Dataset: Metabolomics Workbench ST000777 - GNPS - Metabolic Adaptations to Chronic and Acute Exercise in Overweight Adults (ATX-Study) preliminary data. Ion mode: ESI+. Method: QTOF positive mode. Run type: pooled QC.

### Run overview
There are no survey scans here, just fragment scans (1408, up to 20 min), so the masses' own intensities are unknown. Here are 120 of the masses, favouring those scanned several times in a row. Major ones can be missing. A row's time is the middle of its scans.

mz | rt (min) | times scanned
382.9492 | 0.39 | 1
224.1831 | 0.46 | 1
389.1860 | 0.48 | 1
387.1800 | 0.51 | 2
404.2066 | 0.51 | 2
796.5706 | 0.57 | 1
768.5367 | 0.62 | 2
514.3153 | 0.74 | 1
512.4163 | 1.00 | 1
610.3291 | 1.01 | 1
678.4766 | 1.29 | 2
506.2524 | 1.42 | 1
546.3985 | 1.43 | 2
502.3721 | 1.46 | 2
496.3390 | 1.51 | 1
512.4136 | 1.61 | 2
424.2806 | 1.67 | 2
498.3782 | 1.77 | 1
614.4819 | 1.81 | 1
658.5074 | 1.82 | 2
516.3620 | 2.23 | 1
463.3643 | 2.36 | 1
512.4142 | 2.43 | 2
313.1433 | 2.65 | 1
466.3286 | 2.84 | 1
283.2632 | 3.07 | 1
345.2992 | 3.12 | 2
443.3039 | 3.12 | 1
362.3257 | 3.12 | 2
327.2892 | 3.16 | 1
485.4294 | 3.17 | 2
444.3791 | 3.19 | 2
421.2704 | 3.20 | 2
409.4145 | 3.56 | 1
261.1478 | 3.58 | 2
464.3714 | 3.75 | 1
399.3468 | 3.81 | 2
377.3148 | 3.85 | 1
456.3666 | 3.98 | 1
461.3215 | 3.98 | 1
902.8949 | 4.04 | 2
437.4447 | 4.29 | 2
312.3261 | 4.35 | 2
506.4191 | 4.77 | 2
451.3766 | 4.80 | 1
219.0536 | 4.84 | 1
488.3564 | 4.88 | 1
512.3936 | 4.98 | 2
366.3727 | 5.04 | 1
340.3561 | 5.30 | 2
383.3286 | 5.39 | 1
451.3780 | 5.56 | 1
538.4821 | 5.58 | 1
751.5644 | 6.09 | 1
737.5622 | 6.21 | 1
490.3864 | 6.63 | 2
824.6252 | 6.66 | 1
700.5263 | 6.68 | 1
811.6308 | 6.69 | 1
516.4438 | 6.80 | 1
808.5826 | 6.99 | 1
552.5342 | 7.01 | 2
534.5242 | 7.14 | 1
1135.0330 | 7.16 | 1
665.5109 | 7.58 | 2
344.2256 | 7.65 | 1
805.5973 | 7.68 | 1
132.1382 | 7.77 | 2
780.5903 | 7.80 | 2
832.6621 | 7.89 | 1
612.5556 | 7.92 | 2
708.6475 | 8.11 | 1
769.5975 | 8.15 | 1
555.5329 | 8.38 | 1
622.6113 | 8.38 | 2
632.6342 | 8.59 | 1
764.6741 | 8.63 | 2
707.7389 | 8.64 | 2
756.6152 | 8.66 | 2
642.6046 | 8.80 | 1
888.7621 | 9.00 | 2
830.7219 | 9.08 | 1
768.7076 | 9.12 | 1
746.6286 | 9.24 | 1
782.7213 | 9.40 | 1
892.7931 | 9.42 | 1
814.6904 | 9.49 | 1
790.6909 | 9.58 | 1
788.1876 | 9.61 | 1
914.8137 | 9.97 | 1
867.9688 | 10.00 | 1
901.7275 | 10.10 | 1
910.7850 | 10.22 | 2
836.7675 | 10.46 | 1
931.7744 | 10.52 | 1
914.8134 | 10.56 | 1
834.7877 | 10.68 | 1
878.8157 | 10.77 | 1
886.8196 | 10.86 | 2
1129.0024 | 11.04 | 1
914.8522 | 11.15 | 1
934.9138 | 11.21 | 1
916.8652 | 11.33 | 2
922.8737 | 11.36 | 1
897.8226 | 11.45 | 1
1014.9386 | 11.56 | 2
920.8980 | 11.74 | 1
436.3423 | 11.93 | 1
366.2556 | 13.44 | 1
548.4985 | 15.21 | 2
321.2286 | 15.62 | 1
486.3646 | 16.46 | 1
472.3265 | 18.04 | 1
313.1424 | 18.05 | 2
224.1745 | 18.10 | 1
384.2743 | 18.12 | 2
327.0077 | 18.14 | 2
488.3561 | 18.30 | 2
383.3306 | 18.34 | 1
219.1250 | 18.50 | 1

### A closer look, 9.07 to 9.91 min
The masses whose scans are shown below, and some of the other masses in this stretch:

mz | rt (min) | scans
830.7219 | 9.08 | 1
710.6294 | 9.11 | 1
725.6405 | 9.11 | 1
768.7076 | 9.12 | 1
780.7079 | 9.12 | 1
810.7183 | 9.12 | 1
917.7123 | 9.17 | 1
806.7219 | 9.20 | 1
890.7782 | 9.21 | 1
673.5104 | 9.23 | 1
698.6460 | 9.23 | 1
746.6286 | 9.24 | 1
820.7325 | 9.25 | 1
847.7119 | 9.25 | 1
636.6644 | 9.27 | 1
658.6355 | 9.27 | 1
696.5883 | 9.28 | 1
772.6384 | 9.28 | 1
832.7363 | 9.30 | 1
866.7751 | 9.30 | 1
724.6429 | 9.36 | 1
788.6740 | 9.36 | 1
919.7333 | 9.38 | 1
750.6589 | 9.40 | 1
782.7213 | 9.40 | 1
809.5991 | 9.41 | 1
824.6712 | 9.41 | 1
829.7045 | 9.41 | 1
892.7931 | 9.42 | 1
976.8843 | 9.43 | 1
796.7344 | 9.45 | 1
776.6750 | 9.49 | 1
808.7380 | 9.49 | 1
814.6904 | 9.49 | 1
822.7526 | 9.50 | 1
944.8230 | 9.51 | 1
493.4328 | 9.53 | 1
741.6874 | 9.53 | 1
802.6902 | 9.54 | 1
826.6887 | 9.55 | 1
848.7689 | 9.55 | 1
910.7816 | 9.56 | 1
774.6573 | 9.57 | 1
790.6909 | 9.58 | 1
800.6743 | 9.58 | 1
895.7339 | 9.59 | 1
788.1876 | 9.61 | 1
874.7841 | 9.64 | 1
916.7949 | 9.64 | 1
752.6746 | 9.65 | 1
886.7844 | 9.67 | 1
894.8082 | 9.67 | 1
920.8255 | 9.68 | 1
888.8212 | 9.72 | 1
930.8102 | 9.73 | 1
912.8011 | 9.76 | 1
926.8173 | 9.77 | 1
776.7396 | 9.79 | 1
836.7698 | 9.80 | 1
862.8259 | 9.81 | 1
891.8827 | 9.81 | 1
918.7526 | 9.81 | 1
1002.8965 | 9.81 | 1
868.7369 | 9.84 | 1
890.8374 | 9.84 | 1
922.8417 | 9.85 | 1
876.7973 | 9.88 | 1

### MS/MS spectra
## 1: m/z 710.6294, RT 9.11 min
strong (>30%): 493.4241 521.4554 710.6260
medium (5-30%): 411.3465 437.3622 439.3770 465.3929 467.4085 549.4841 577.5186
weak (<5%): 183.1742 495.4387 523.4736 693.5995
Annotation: [M+NH4]+ of TG 40:1, C43H80O6 (rule-based lipid annotation).
Peaks:
  710.6260 = precursor
  577.5186 = C37H69O4+
  521.4554 = C33H61O4+
  495.4387 = C31H59O4+
  493.4241 = C31H57O4+
  467.4085 = C29H55O4+
  465.3929 = C29H53O4+
  439.3770 = C27H51O4+
  437.3622 = C27H49O4+
  411.3465 = C25H47O4+

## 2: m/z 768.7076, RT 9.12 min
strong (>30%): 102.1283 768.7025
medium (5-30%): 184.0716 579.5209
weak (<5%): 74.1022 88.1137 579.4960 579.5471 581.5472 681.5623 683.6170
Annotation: Ion formula C47H94NO6+; adduct and structure open.
Peaks:
  768.7025 = precursor
  683.6170 = C42H83O6+
  581.5472 = C37H73O4+

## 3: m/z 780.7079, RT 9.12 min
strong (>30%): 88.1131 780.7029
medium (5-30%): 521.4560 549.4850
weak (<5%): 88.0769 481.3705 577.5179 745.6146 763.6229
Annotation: Ion formula C48H94NO6+; adduct and structure open. Likely class: Glycerolipids.
Peaks:
  780.7029 = precursor
  577.5179 = C37H69O4+
  549.4850 = C35H65O4+
  521.4560 = C33H61O4+

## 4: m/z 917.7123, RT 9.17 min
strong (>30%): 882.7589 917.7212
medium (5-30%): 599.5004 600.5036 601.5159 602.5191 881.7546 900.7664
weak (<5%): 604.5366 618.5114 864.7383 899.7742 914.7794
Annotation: Ion formula probably C57H98NaO7+. This ion alone may not settle the call.

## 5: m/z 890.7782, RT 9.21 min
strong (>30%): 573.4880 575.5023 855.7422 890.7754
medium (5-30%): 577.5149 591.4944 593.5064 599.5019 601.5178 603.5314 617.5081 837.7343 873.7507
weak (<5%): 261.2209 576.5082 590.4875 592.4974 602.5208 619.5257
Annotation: Ion C55H104NO7+, likely [M+NH4]+ of C55H100O7; structure open. Likely class: Glycerolipids.
Peaks:
  890.7754 = precursor
  873.7507 = C55H101O7+
  855.7422 = C55H99O6+
  837.7343 = C55H97O5+
  603.5314 = C39H71O4+
  601.5178 = C39H69O4+
  575.5023 = C37H67O4+
  573.4880 = C37H65O4+

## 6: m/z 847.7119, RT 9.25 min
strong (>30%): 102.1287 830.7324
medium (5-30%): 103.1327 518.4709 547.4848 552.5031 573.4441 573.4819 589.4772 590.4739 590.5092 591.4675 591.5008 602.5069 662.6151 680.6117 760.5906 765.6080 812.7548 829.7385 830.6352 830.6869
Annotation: Mass differences fit NH3 to 830.6869. Low-mass fragments fit 102.1287 C6H16N+.

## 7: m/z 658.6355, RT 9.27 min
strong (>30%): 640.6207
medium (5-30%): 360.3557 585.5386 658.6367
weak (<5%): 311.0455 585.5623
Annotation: Formula candidates: C40H84NO5+ 0.23.

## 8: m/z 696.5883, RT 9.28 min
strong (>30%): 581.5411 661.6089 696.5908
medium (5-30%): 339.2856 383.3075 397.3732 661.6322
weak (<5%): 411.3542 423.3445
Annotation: Ion formula C45H78NO4+; adduct and structure open. Likely class: Steroids and steroid derivatives. A better scan would help confirm this.

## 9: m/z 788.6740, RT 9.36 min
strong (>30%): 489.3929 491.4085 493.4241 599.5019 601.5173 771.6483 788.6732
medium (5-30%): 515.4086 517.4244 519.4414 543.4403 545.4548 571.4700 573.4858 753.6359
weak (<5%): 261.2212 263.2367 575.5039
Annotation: Lipid: TG 46:4 (C49H86O6, [M+NH4]+).
Peaks:
  788.6732 = precursor
  771.6483 = C49H87O6+
  753.6359 = C49H85O5+
  601.5173 = C39H69O4+
  599.5019 = C39H67O4+
  575.5039 = C37H67O4+
  573.4858 = C37H65O4+
  571.4700 = C37H63O4+
  545.4548 = C35H61O4+
  543.4403 = C35H59O4+
  519.4414 = C33H59O4+
  517.4244 = C33H57O4+
  515.4086 = C33H55O4+
  493.4241 = C31H57O4+
  491.4085 = C31H55O4+
  489.3929 = C31H53O4+
  263.2367 = C18H31O+
  261.2212 = C18H29O+

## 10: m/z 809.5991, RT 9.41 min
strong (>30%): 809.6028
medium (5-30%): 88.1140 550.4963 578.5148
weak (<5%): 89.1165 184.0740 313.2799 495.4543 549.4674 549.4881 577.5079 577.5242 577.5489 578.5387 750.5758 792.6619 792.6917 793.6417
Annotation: Comes out with scan 9, and together they fit one molecule, C49H86O6, as [M+NH4]+ there and [M+K]+ here. The ion is then C49H86KO6+.

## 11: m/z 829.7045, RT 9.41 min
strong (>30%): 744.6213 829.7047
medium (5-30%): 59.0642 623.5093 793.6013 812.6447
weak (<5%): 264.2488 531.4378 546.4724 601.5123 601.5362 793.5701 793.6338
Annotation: Ion formula probably C51H93N2O6+. This ion alone may not settle the call.

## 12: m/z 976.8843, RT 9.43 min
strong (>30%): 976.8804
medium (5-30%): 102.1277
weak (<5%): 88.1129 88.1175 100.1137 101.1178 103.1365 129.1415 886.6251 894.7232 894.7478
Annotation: Low-mass fragments fit 102.1277 C6H16N+, 88.1129 C5H14N+.

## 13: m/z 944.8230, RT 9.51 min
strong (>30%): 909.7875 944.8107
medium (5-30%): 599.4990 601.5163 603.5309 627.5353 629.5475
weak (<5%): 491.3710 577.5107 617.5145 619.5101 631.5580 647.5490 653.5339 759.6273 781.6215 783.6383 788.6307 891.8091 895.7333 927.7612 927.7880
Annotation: Ion formula probably C59H110NO7+.
Peaks:
  909.7875 = C59H105O6+
  629.5475 = C41H73O4+
  627.5353 = C41H71O4+
  601.5163 = C39H69O4+

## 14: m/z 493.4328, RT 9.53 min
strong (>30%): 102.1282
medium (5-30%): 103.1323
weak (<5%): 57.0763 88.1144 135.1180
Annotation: Low-mass fragments fit 102.1282 C6H16N+. Formula candidates: C30H57N2O3+ 0.11.

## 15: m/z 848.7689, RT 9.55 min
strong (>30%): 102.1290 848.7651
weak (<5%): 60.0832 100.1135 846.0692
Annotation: Ion formula probably C53H102NO6+.

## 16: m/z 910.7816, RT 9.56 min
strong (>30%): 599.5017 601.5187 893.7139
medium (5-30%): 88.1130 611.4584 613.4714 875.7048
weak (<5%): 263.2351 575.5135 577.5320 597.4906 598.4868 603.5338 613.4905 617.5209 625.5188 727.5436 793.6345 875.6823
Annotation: Ion formula probably C58H104NO6+. Likely class: Glycerolipids.
Peaks:
  601.5187 = C39H69O4+
  599.5017 = C39H67O4+
  577.5320 = C41H69O+

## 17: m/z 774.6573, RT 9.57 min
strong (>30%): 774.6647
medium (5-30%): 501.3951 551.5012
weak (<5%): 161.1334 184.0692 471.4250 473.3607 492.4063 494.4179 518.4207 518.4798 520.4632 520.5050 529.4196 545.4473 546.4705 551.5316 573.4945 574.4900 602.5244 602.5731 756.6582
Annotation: Ion C48H88NO6+, likely [M+NH4]+ of C48H84O6; structure open.
Peaks:
  774.6647 = precursor
  602.5244 = C39H70O4+•
  551.5012 = C35H67O4+
  546.4705 = C31H64NO6+
  518.4798 = C30H64NO5+
  501.3951 = C32H53O4+
  494.4179 = C30H56NO4+
  492.4063 = C30H54NO4+
  473.3607 = C30H49O4+

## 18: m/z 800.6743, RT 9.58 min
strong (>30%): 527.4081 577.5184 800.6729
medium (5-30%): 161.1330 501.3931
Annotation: Ion formula probably C50H90NO6+.
Peaks:
  800.6729 = precursor
  577.5184 = C37H69O4+
  527.4081 = C34H55O4+
  501.3931 = C32H53O4+
  161.1330 = C12H17+

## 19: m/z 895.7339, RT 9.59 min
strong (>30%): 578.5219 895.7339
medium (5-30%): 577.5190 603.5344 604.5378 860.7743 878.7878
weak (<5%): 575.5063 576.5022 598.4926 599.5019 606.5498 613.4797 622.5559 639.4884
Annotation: Ion formula probably C55H100NaO7+.

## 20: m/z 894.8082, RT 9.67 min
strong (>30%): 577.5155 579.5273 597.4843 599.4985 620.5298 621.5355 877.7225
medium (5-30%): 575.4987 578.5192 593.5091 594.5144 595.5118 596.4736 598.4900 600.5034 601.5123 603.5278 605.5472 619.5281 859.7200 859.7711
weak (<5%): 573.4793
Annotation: Ion formula probably C55H108NO7+. A better scan would help confirm this.

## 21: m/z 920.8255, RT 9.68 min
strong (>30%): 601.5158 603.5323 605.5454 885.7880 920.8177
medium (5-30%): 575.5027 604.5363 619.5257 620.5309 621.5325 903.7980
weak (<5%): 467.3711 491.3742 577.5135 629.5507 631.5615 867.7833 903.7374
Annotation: Mass differences fit NH3 to 903.7980, H2O + NH3 to 885.7880. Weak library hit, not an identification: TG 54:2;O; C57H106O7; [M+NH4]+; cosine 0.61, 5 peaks.

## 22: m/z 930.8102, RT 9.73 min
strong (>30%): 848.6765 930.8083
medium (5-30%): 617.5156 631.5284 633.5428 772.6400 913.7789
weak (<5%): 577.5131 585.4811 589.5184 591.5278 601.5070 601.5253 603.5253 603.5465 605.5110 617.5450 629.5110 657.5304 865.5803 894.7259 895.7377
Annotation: Ion formula probably C58H108NO7+. This ion alone may not settle the call.

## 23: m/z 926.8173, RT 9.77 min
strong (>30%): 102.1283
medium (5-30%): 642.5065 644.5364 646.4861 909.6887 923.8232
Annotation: Ion formula probably C59H108NO6+.
Peaks:
  642.5065 = C40H68NO5+

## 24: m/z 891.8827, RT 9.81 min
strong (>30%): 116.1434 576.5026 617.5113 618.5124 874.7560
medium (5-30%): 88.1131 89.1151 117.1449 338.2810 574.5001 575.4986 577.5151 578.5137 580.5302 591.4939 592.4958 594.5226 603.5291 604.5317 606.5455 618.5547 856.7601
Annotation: Low-mass fragments fit 116.1434 C7H18N+, 88.1131 C5H14N+.

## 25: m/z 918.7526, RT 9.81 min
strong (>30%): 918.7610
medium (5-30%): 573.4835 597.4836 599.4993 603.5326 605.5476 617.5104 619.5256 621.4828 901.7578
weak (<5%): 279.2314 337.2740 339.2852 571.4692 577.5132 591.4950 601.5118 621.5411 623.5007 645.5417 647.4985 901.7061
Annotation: Ion formula C59H100NO6+; adduct and structure open. A better scan would help confirm this.

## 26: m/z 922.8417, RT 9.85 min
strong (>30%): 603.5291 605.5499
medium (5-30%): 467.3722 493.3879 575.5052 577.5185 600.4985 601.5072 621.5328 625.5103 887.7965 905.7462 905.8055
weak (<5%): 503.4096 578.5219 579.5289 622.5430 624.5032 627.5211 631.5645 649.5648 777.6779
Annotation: Ion C57H112NO7+, likely [M+NH4]+ of C57H108O7; structure open.
Peaks:
  622.5430 = C38H72NO5+
  605.5499 = C39H73O4+
  601.5072 = C35H69O7+
  577.5185 = C37H69O4+
  503.4096 = C32H55O4+
  493.3879 = C30H53O5+
  467.3722 = C28H51O5+

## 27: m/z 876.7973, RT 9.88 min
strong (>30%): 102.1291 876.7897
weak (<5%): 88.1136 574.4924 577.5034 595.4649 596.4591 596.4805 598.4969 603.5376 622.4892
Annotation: Ion formula probably C55H106NO6+. A better scan would help confirm this.

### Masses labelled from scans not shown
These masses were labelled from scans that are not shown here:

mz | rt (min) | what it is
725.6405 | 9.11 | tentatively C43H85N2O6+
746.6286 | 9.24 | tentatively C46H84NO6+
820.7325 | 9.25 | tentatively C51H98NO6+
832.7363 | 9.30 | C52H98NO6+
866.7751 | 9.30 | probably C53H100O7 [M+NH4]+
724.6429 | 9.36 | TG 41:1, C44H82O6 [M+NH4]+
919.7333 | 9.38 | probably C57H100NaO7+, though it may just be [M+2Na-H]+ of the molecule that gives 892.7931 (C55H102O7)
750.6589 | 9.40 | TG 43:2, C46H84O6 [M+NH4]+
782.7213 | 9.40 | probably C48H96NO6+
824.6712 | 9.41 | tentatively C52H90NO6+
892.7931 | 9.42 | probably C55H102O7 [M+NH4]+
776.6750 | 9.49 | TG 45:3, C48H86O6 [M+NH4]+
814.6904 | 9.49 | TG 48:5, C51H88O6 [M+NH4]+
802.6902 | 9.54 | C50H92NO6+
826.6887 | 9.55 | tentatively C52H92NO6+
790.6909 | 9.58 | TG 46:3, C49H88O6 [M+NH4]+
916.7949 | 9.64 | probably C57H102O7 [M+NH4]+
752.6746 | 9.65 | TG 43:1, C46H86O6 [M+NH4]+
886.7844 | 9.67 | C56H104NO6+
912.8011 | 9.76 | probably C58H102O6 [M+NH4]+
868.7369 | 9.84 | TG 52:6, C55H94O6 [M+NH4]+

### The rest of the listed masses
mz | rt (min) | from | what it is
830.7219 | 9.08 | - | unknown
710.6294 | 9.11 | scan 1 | TG 40:1, C43H80O6 [M+NH4]+
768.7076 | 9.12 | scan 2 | C47H94NO6+
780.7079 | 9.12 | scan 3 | C48H94NO6+
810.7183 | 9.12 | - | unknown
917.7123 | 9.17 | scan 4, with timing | tentatively C57H98NaO7+, though it may just be [M+2Na-H]+ of the molecule that gives 890.7782 (C55H100O7)
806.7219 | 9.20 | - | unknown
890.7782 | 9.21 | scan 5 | probably C55H100O7 [M+NH4]+
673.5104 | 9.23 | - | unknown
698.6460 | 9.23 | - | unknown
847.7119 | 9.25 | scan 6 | unknown
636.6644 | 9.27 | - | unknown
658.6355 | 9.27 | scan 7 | unknown
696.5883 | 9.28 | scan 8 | probably C45H78NO4+
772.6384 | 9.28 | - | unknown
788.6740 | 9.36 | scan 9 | TG 46:4, C49H86O6 [M+NH4]+
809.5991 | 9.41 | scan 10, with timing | probably [M+K]+ of the molecule that gives 788.6740 (TG 46:4)
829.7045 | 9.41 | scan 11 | tentatively C51H93N2O6+
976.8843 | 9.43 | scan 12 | unknown
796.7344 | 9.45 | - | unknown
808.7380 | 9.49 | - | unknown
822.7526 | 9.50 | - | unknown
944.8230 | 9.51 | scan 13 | tentatively C59H110NO7+
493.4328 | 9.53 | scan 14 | unknown
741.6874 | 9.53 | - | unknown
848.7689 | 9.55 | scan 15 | tentatively C53H102NO6+
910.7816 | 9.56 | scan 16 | tentatively C58H104NO6+
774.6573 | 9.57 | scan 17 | probably C48H84O6 [M+NH4]+
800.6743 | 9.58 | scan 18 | tentatively C50H90NO6+
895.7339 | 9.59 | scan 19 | tentatively C55H100NaO7+
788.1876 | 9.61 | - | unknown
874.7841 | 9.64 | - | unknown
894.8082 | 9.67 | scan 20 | tentatively C55H108NO7+
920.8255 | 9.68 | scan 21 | unknown
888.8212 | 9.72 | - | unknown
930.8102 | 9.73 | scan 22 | tentatively C58H108NO7+
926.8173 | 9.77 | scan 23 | tentatively C59H108NO6+
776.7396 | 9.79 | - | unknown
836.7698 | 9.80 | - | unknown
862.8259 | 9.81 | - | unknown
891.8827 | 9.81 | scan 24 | unknown
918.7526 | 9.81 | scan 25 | probably C59H100NO6+
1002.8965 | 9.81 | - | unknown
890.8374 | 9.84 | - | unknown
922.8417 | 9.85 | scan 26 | probably C57H108O7 [M+NH4]+
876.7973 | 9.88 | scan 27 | tentatively C55H106NO6+

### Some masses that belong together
- At 9.36 min, 2 masses probably come from one molecule, TG 46:4 (C49H86O6): 788.6740 [M+NH4]+ and 809.5991 [M+K]+.